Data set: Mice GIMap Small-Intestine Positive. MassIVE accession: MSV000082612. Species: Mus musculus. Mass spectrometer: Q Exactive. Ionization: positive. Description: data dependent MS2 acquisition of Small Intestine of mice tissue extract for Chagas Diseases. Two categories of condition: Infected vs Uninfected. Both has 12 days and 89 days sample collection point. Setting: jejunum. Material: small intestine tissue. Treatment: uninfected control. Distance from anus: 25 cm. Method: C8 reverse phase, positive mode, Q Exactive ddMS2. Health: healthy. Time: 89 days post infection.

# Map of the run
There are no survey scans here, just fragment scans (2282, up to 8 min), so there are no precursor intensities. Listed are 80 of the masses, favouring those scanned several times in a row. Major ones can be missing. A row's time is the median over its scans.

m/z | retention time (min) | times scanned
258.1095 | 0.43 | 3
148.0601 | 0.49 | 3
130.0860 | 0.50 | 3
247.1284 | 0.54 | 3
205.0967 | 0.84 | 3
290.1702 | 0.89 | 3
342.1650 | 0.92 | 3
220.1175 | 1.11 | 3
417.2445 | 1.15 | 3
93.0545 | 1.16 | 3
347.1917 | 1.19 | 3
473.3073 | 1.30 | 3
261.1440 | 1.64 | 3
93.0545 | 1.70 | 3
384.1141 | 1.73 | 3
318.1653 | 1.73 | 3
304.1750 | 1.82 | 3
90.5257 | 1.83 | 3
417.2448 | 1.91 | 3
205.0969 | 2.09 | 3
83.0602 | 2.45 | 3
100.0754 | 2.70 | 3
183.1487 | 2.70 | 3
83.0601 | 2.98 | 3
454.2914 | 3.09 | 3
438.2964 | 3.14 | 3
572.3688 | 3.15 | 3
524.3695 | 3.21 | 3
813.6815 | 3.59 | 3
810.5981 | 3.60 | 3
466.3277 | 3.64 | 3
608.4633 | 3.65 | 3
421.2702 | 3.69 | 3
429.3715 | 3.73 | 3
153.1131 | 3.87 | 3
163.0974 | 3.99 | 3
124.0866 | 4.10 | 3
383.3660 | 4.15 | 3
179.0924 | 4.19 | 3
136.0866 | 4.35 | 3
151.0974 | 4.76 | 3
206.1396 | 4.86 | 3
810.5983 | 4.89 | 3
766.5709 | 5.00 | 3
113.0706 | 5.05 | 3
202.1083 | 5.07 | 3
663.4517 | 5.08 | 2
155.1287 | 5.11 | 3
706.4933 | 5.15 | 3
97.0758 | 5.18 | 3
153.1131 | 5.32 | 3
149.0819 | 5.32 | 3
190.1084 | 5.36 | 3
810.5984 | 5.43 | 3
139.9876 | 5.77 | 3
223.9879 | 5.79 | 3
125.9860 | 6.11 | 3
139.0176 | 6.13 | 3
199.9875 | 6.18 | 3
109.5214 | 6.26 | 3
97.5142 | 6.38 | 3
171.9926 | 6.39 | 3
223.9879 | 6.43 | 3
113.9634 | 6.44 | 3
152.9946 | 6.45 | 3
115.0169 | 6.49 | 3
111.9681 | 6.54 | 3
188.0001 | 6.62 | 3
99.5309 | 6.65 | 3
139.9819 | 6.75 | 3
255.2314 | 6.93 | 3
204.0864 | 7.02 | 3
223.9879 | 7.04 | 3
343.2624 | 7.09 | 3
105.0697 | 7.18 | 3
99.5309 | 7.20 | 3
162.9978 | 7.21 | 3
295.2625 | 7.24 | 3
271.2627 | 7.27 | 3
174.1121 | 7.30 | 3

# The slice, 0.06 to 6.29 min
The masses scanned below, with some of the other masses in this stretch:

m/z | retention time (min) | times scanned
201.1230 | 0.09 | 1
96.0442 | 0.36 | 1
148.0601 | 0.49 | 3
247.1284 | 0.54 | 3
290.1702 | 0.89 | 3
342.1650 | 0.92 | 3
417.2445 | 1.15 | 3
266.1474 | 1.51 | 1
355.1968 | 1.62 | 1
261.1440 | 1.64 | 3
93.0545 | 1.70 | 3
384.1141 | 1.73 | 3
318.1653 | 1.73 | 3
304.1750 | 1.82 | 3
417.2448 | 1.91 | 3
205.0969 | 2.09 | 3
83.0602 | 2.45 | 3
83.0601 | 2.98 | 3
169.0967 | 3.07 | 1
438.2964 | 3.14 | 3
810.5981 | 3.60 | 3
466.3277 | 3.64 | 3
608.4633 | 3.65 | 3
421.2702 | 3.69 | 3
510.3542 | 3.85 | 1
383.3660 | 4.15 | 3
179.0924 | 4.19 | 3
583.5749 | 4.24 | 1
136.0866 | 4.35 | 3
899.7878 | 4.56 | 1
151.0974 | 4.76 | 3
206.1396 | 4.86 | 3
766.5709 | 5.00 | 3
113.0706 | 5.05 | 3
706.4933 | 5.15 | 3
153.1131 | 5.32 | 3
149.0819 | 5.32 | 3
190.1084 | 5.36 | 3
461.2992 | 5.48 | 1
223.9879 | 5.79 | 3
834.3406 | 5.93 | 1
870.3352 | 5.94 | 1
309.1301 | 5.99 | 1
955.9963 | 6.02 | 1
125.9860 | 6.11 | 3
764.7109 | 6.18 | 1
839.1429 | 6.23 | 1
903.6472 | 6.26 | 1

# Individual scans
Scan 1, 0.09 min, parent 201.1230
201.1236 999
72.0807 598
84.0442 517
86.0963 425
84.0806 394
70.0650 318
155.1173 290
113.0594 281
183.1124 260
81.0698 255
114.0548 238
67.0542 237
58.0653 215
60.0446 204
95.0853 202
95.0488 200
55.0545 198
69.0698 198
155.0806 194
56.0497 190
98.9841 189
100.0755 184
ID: Ion formula C9H17N2O3+; adduct and structure open. This scan alone may not settle the call.
Assigned peaks:
- 55.0545 C4H7+
- 56.0497 C3H6N+
- 58.0653 C3H8N+
- 60.0446 C2H6NO+
- 67.0542 C5H7+
- 69.0698 C5H9+
- 70.0650 C4H8N+
- 72.0807 C4H10N+
- 81.0698 C6H9+
- 84.0442 C4H6NO+
- 84.0806 C5H10N+
- 86.0963 C5H12N+
- 95.0488 C6H7O+
- 95.0853 C7H11+
- 100.0755 C5H10NO+
- 113.0594 C6H9O2+ loss of C3H8N2O
- 114.0548 C5H8NO2+ loss of C4H9NO
- 155.0806 C7H11N2O2+ loss of C2H6O
- 155.1173 C8H15N2O+ loss of CH2O2
- 183.1124 C9H15N2O2+ loss of H2O
- 201.1236 precursor

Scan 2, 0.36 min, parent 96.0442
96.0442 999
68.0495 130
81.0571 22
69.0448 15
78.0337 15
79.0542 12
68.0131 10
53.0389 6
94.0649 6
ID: C5H6NO+; most likely C5H5NO as [M+H]+. No structure assigned.
Assigned peaks:
- 53.0389 C4H5+ loss of HNCO
- 68.0131 C3H2NO+ loss of C2H4
- 68.0495 C4H6N+ loss of CO
- 78.0337 C5H4N+ loss of H2O
- 96.0442 precursor
Possible structures for C5H5NO [M+H]+ (probability):
- 3-hydroxypyridine, Oc1cccnc1: 12%
- 4-Pyridinol, O=c1cc[nH]cc1: 6%
- 2-Pyridone, O=c1cccc[nH]1: 4%
- something else: 78%

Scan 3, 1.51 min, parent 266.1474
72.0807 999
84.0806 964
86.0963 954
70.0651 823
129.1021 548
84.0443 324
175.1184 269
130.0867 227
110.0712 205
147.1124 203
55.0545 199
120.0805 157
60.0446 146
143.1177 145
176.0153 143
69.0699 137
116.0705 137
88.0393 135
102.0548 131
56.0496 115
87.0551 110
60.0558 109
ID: Fragments with one fitting formula: 147.1124 C6H15N2O2+, 143.1177 C7H15N2O+, 129.1021 C6H13N2O+, 116.0705 C5H10NO2+, 110.0712 C5H8N3+, 102.0548 C4H8NO2+, 88.0393 C3H6NO2+, 87.0551 C3H7N2O+, 86.0963 C5H12N+, 84.0806 C5H10N+, 84.0443 C4H6NO+, 72.0807 C4H10N+, 70.0651 C4H8N+, 69.0699 C5H9+, 60.0446 C2H6NO+, 56.0496 C3H6N+, 55.0545 C4H7+. Commonly read as 110.0712 (histidine immonium), 86.0963 (leucine or isoleucine immonium), 84.0806 (lysine or pipecolate immonium), though other structures fit. No confident formula. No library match.

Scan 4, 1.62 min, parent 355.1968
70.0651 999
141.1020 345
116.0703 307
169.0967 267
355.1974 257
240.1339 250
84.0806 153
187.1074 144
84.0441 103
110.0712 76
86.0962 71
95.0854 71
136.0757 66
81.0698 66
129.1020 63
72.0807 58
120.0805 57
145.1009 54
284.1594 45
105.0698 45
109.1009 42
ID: Likely CC(N)C(=O)N1CCCC1C(=O)NC(C)C(=O)N1CCCC1C(=O)O or a close isomer (C16H26N4O5, [M+H]+).
Assigned peaks:
- 70.0651 C4H8N+
- 72.0807 C4H10N+
- 81.0698 C6H9+
- 84.0441 C4H6NO+
- 84.0806 C5H10N+
- 86.0962 C5H12N+
- 95.0854 C7H11+
- 105.0698 C8H9+
- 109.1009 C8H13+
- 110.0712 C5H8N3+
- 116.0703 C5H10NO2+
- 120.0805 C8H10N+
- 129.1020 C6H13N2O+
- 136.0757 C8H10NO+
- 141.1020 C7H13N2O+
- 145.1009 C11H13+
- 169.0967 C8H13N2O2+
- 187.1074 C8H15N2O3+
- 240.1339 C11H18N3O3+
- 284.1594 C13H22N3O4+ loss of C3H5NO
- 355.1974 precursor

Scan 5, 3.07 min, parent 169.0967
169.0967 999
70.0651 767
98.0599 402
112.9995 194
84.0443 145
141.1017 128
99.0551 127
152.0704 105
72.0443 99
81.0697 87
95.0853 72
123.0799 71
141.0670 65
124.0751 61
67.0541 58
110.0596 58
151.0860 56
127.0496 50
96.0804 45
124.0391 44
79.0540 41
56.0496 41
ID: Tentatively Cyclo(-Ala-Pro), CC1N=C(O)C2CCCN2C1=O or a related isomer (C8H12N2O2, [M+H]+).
Assigned peaks:
- 56.0496 C3H6N+
- 67.0541 C5H7+
- 70.0651 C4H8N+ loss of C4H5NO2
- 72.0443 C3H6NO+ loss of C5H7NO
- 79.0540 C6H7+ loss of C2H6N2O2
- 81.0697 C6H9+ loss of C2H4N2O2
- 84.0443 C4H6NO+ loss of C4H7NO
- 95.0853 C7H11+ loss of CH2N2O2
- 96.0804 C6H10N+ loss of C2H3NO2
- 98.0599 C5H8NO+ loss of C3H5NO
- 99.0551 C4H7N2O+ loss of C4H6O
- 110.0596 C6H8NO+ loss of C2H5NO
- 124.0391 C6H6NO2+ loss of C2H7N
- 124.0751 C7H10NO+ loss of CH3NO
- 127.0496 C5H7N2O2+ loss of C3H6
- 141.1017 C7H13N2O+ loss of CO
- 151.0860 C8H11N2O+ loss of H2O
- 152.0704 C8H10NO2+ loss of NH3
- 169.0967 precursor
Possible structures for C8H12N2O2 [M+H]+ (probability):
- Cyclo(-Ala-Pro), CC1N=C(O)C2CCCN2C1=O: 38%
- something else: 62%

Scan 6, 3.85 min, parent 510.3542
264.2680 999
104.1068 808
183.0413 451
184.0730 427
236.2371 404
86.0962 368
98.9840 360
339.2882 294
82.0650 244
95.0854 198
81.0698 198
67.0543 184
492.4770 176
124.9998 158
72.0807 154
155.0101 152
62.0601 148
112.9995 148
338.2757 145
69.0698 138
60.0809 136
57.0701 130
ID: Ion formula probably C25H53NO7P+. Likely class: Glycerophospholipids.
Assigned peaks:
- 57.0701 C4H9+
- 60.0809 C3H10N+
- 62.0601 C2H8NO+
- 67.0543 C5H7+
- 69.0698 C5H9+
- 72.0807 C4H10N+
- 81.0698 C6H9+
- 82.0650 C5H8N+
- 86.0962 C5H12N+
- 95.0854 C7H11+
- 98.9840 H4O4P+
- 104.1068 C5H14NO+
- 112.9995 CH6O4P+
- 124.9998 C2H6O4P+
- 155.0101 C3H8O5P+
- 183.0413 C5H12O5P+
- 184.0730 C5H15NO4P+
- 236.2371 C16H30N+
- 264.2680 C18H34N+
- 339.2882 C21H39O3+

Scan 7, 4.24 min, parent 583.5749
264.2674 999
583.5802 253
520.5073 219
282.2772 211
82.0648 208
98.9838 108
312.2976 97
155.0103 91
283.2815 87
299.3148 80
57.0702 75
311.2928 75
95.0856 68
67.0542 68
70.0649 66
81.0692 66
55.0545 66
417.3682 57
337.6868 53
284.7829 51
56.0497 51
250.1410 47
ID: Likely the lipid Cer 36:1;O2 (C36H71NO3, [M+NH4]+).
Assigned peaks:
- 55.0545 C4H7+
- 56.0497 C3H6N+
- 57.0702 C4H9+
- 67.0542 C5H7+
- 70.0649 C4H8N+
- 81.0692 C6H9+
- 82.0648 C5H8N+
- 95.0856 C7H11+
- 264.2674 C18H34N+
- 311.2928 C20H39O2+
- 520.5073 C34H66NO2+
- 583.5802 precursor

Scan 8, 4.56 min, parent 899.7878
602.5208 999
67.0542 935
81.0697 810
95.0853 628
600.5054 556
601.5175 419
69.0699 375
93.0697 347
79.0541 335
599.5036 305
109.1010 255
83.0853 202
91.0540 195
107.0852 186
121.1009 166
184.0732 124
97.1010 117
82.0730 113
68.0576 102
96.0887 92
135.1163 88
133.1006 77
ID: Ion formula C57H104NO6+; adduct and structure open. The selected precursor is its M+1 isotope peak.

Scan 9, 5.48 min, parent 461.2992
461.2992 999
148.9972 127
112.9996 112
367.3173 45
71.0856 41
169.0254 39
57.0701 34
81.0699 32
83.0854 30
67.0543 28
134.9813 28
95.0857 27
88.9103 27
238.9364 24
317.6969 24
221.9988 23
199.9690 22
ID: Tentatively mLPA(O-18:0), CCCCCCCCCCCCCCCCCCOCC(O)COP(=O)(O)OC or a related isomer (C22H47O6P, [M+Na]+). Likely class: Glycerophospholipids. Another ion of the same compound would help confirm this.
Assigned peaks:
- 57.0701 C4H9+
- 67.0543 C5H7+
- 71.0856 C5H11+
- 81.0699 C6H9+
- 83.0854 C6H11+
- 95.0857 C7H11+
- 134.9813 CH5NaO4P+
- 148.9972 C2H7NaO4P+
- 367.3173 C21H44NaO3+ loss of CH3O3P
- 461.2992 precursor

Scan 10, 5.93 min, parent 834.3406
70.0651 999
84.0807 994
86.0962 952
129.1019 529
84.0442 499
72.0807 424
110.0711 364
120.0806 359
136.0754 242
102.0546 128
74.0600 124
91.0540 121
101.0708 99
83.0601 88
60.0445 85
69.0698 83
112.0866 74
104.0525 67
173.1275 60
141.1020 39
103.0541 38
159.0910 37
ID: Fragments with one fitting formula: 136.0754 C8H10NO+, 129.1019 C6H13N2O+, 120.0806 C8H10N+, 112.0866 C5H10N3+, 110.0711 C5H8N3+, 102.0546 C4H8NO2+, 101.0708 C4H9N2O+, 91.0540 C7H7+, 86.0962 C5H12N+, 84.0807 C5H10N+, 84.0442 C4H6NO+, 83.0601 C4H7N2+, 74.0600 C3H8NO+, 72.0807 C4H10N+, 70.0651 C4H8N+, 69.0698 C5H9+, 60.0445 C2H6NO+. Commonly read as 136.0754 (tyrosine immonium), 120.0806 (phenylalanine immonium), 110.0711 (histidine immonium), though other structures fit. No confident formula. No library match.

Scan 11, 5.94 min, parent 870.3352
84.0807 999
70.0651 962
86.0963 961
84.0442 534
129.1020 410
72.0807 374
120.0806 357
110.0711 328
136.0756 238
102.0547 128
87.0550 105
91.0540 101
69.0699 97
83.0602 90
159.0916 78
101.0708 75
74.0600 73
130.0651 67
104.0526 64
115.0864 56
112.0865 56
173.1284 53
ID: Fragments with one fitting formula: 173.1284 C8H17N2O2+, 159.0916 C10H11N2+, 136.0756 C8H10NO+, 130.0651 C9H8N+, 129.1020 C6H13N2O+, 120.0806 C8H10N+, 115.0864 C5H11N2O+, 112.0865 C5H10N3+, 110.0711 C5H8N3+, 102.0547 C4H8NO2+, 101.0708 C4H9N2O+, 91.0540 C7H7+, 87.0550 C3H7N2O+, 86.0963 C5H12N+, 84.0807 C5H10N+, 84.0442 C4H6NO+, 83.0602 C4H7N2+, 74.0600 C3H8NO+, 72.0807 C4H10N+, 70.0651 C4H8N+, 69.0699 C5H9+. Commonly read as 136.0756 (tyrosine immonium), 120.0806 (phenylalanine immonium), 110.0711 (histidine immonium), though other structures fit. No confident formula. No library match.

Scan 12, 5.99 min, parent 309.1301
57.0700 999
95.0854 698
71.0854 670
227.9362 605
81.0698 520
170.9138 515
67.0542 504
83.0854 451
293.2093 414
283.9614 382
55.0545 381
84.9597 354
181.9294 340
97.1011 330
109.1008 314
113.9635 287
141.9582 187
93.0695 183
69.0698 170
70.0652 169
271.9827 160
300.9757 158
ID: Fragments with one fitting formula: 109.1008 C8H13+, 97.1011 C7H13+, 95.0854 C7H11+, 93.0695 C7H9+, 83.0854 C6H11+, 81.0698 C6H9+, 71.0854 C5H11+, 70.0652 C4H8N+, 69.0698 C5H9+, 67.0542 C5H7+, 57.0700 C4H9+, 55.0545 C4H7+. Commonly read as 70.0652 (proline immonium), though other structures fit. No confident formula. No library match.

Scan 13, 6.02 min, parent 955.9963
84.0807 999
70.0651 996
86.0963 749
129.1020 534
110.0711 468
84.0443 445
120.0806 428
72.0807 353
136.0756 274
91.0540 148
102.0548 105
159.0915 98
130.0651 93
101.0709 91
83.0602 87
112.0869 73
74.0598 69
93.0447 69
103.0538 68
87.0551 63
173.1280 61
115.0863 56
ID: Fragments with one fitting formula: 173.1280 C8H17N2O2+, 159.0915 C10H11N2+, 136.0756 C8H10NO+, 130.0651 C9H8N+, 129.1020 C6H13N2O+, 120.0806 C8H10N+, 115.0863 C5H11N2O+, 112.0869 C5H10N3+, 110.0711 C5H8N3+, 103.0538 C8H7+, 102.0548 C4H8NO2+, 101.0709 C4H9N2O+, 93.0447 C5H5N2+, 91.0540 C7H7+, 87.0551 C3H7N2O+, 86.0963 C5H12N+, 84.0807 C5H10N+, 84.0443 C4H6NO+, 83.0602 C4H7N2+, 74.0598 C3H8NO+, 72.0807 C4H10N+, 70.0651 C4H8N+. Commonly read as 136.0756 (tyrosine immonium), 120.0806 (phenylalanine immonium), 110.0711 (histidine immonium), though other structures fit. No confident formula. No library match.

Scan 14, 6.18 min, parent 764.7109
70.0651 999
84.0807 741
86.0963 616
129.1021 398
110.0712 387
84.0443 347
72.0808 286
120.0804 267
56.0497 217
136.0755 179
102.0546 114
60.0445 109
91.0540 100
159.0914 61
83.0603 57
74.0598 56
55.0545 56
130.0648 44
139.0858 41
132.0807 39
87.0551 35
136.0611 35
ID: Fragments with one fitting formula: 159.0914 C10H11N2+, 136.0755 C8H10NO+, 129.1021 C6H13N2O+, 120.0804 C8H10N+, 110.0712 C5H8N3+, 102.0546 C4H8NO2+, 91.0540 C7H7+, 86.0963 C5H12N+, 84.0807 C5H10N+, 84.0443 C4H6NO+, 83.0603 C4H7N2+, 74.0598 C3H8NO+, 72.0808 C4H10N+, 70.0651 C4H8N+, 60.0445 C2H6NO+, 56.0497 C3H6N+, 55.0545 C4H7+. Commonly read as 136.0755 (tyrosine immonium), 120.0804 (phenylalanine immonium), 110.0712 (histidine immonium), though other structures fit. No confident formula. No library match.

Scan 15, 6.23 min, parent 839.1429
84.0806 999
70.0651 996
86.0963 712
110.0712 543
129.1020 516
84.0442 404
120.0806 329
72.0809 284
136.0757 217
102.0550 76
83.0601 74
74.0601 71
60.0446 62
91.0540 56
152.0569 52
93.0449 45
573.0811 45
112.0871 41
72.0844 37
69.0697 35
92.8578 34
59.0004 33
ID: Fragments with one fitting formula: 136.0757 C8H10NO+, 129.1020 C6H13N2O+, 120.0806 C8H10N+, 110.0712 C5H8N3+, 102.0550 C4H8NO2+, 91.0540 C7H7+, 86.0963 C5H12N+, 84.0806 C5H10N+, 84.0442 C4H6NO+, 83.0601 C4H7N2+, 74.0601 C3H8NO+, 72.0809 C4H10N+, 70.0651 C4H8N+, 60.0446 C2H6NO+. Commonly read as 136.0757 (tyrosine immonium), 120.0806 (phenylalanine immonium), 110.0712 (histidine immonium), though other structures fit. No confident formula. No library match.

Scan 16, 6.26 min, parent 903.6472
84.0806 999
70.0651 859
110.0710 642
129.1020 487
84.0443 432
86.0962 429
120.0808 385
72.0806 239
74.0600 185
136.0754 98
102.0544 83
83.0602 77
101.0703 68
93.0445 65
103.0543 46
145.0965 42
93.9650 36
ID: Fragments with one fitting formula: 136.0754 C8H10NO+, 129.1020 C6H13N2O+, 120.0808 C8H10N+, 110.0710 C5H8N3+, 102.0544 C4H8NO2+, 101.0703 C4H9N2O+, 93.0445 C5H5N2+, 86.0962 C5H12N+, 84.0806 C5H10N+, 84.0443 C4H6NO+, 83.0602 C4H7N2+, 74.0600 C3H8NO+, 72.0806 C4H10N+, 70.0651 C4H8N+. Commonly read as 120.0808 (phenylalanine immonium), 110.0710 (histidine immonium), 86.0962 (leucine or isoleucine immonium), though other structures fit. No confident formula. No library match.

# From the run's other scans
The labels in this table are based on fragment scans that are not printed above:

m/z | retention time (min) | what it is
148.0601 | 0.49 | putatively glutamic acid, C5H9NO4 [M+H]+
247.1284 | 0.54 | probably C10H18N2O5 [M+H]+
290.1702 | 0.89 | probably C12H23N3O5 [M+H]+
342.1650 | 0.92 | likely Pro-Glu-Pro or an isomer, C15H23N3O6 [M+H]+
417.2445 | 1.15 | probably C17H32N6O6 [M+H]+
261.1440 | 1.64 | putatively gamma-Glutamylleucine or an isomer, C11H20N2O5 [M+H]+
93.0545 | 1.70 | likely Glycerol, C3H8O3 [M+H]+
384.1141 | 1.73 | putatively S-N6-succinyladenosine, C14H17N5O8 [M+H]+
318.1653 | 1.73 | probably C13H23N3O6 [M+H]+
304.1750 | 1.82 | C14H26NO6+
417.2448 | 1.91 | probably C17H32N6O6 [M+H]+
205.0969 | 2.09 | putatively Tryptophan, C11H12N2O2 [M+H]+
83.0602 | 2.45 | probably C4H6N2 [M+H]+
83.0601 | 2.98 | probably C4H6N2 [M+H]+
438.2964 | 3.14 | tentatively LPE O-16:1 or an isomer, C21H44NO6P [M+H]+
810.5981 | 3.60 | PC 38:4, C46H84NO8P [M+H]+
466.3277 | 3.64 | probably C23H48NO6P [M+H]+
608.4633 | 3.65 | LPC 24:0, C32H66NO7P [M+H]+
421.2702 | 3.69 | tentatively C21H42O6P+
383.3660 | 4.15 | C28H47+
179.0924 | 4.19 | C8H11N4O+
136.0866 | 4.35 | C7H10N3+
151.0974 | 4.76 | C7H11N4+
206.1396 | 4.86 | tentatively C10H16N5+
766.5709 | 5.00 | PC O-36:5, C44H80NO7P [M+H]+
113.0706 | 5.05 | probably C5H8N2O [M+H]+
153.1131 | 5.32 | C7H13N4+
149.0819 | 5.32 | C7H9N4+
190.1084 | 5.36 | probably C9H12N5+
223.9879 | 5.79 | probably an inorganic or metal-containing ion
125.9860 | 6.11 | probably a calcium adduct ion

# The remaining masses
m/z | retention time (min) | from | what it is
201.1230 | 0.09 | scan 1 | probably C9H17N2O3+
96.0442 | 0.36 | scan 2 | probably C5H5NO [M+H]+
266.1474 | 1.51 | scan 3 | unassigned
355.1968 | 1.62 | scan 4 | likely CC(N)C(=O)N1CCCC1C(=O)NC(C)C(=O)N1CCCC1C(=O)O or an isomer, C16H26N4O5 [M+H]+
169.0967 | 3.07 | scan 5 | tentatively Cyclo(-Ala-Pro) or an isomer, C8H12N2O2 [M+H]+
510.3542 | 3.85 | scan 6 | tentatively C25H53NO7P+
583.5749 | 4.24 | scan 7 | likely Cer 36:1;O2, C36H71NO3 [M+NH4]+
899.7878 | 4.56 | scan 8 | perhaps an isotope peak of C57H104NO6+
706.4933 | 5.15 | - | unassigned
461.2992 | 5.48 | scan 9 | tentatively mLPA(O-18:0) or an isomer, C22H47O6P [M+Na]+
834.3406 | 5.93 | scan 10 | unassigned
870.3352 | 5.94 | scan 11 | unassigned
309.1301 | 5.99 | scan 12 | unassigned
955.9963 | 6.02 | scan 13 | unassigned
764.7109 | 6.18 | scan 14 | unassigned
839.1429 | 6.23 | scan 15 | unassigned
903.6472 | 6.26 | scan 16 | unassigned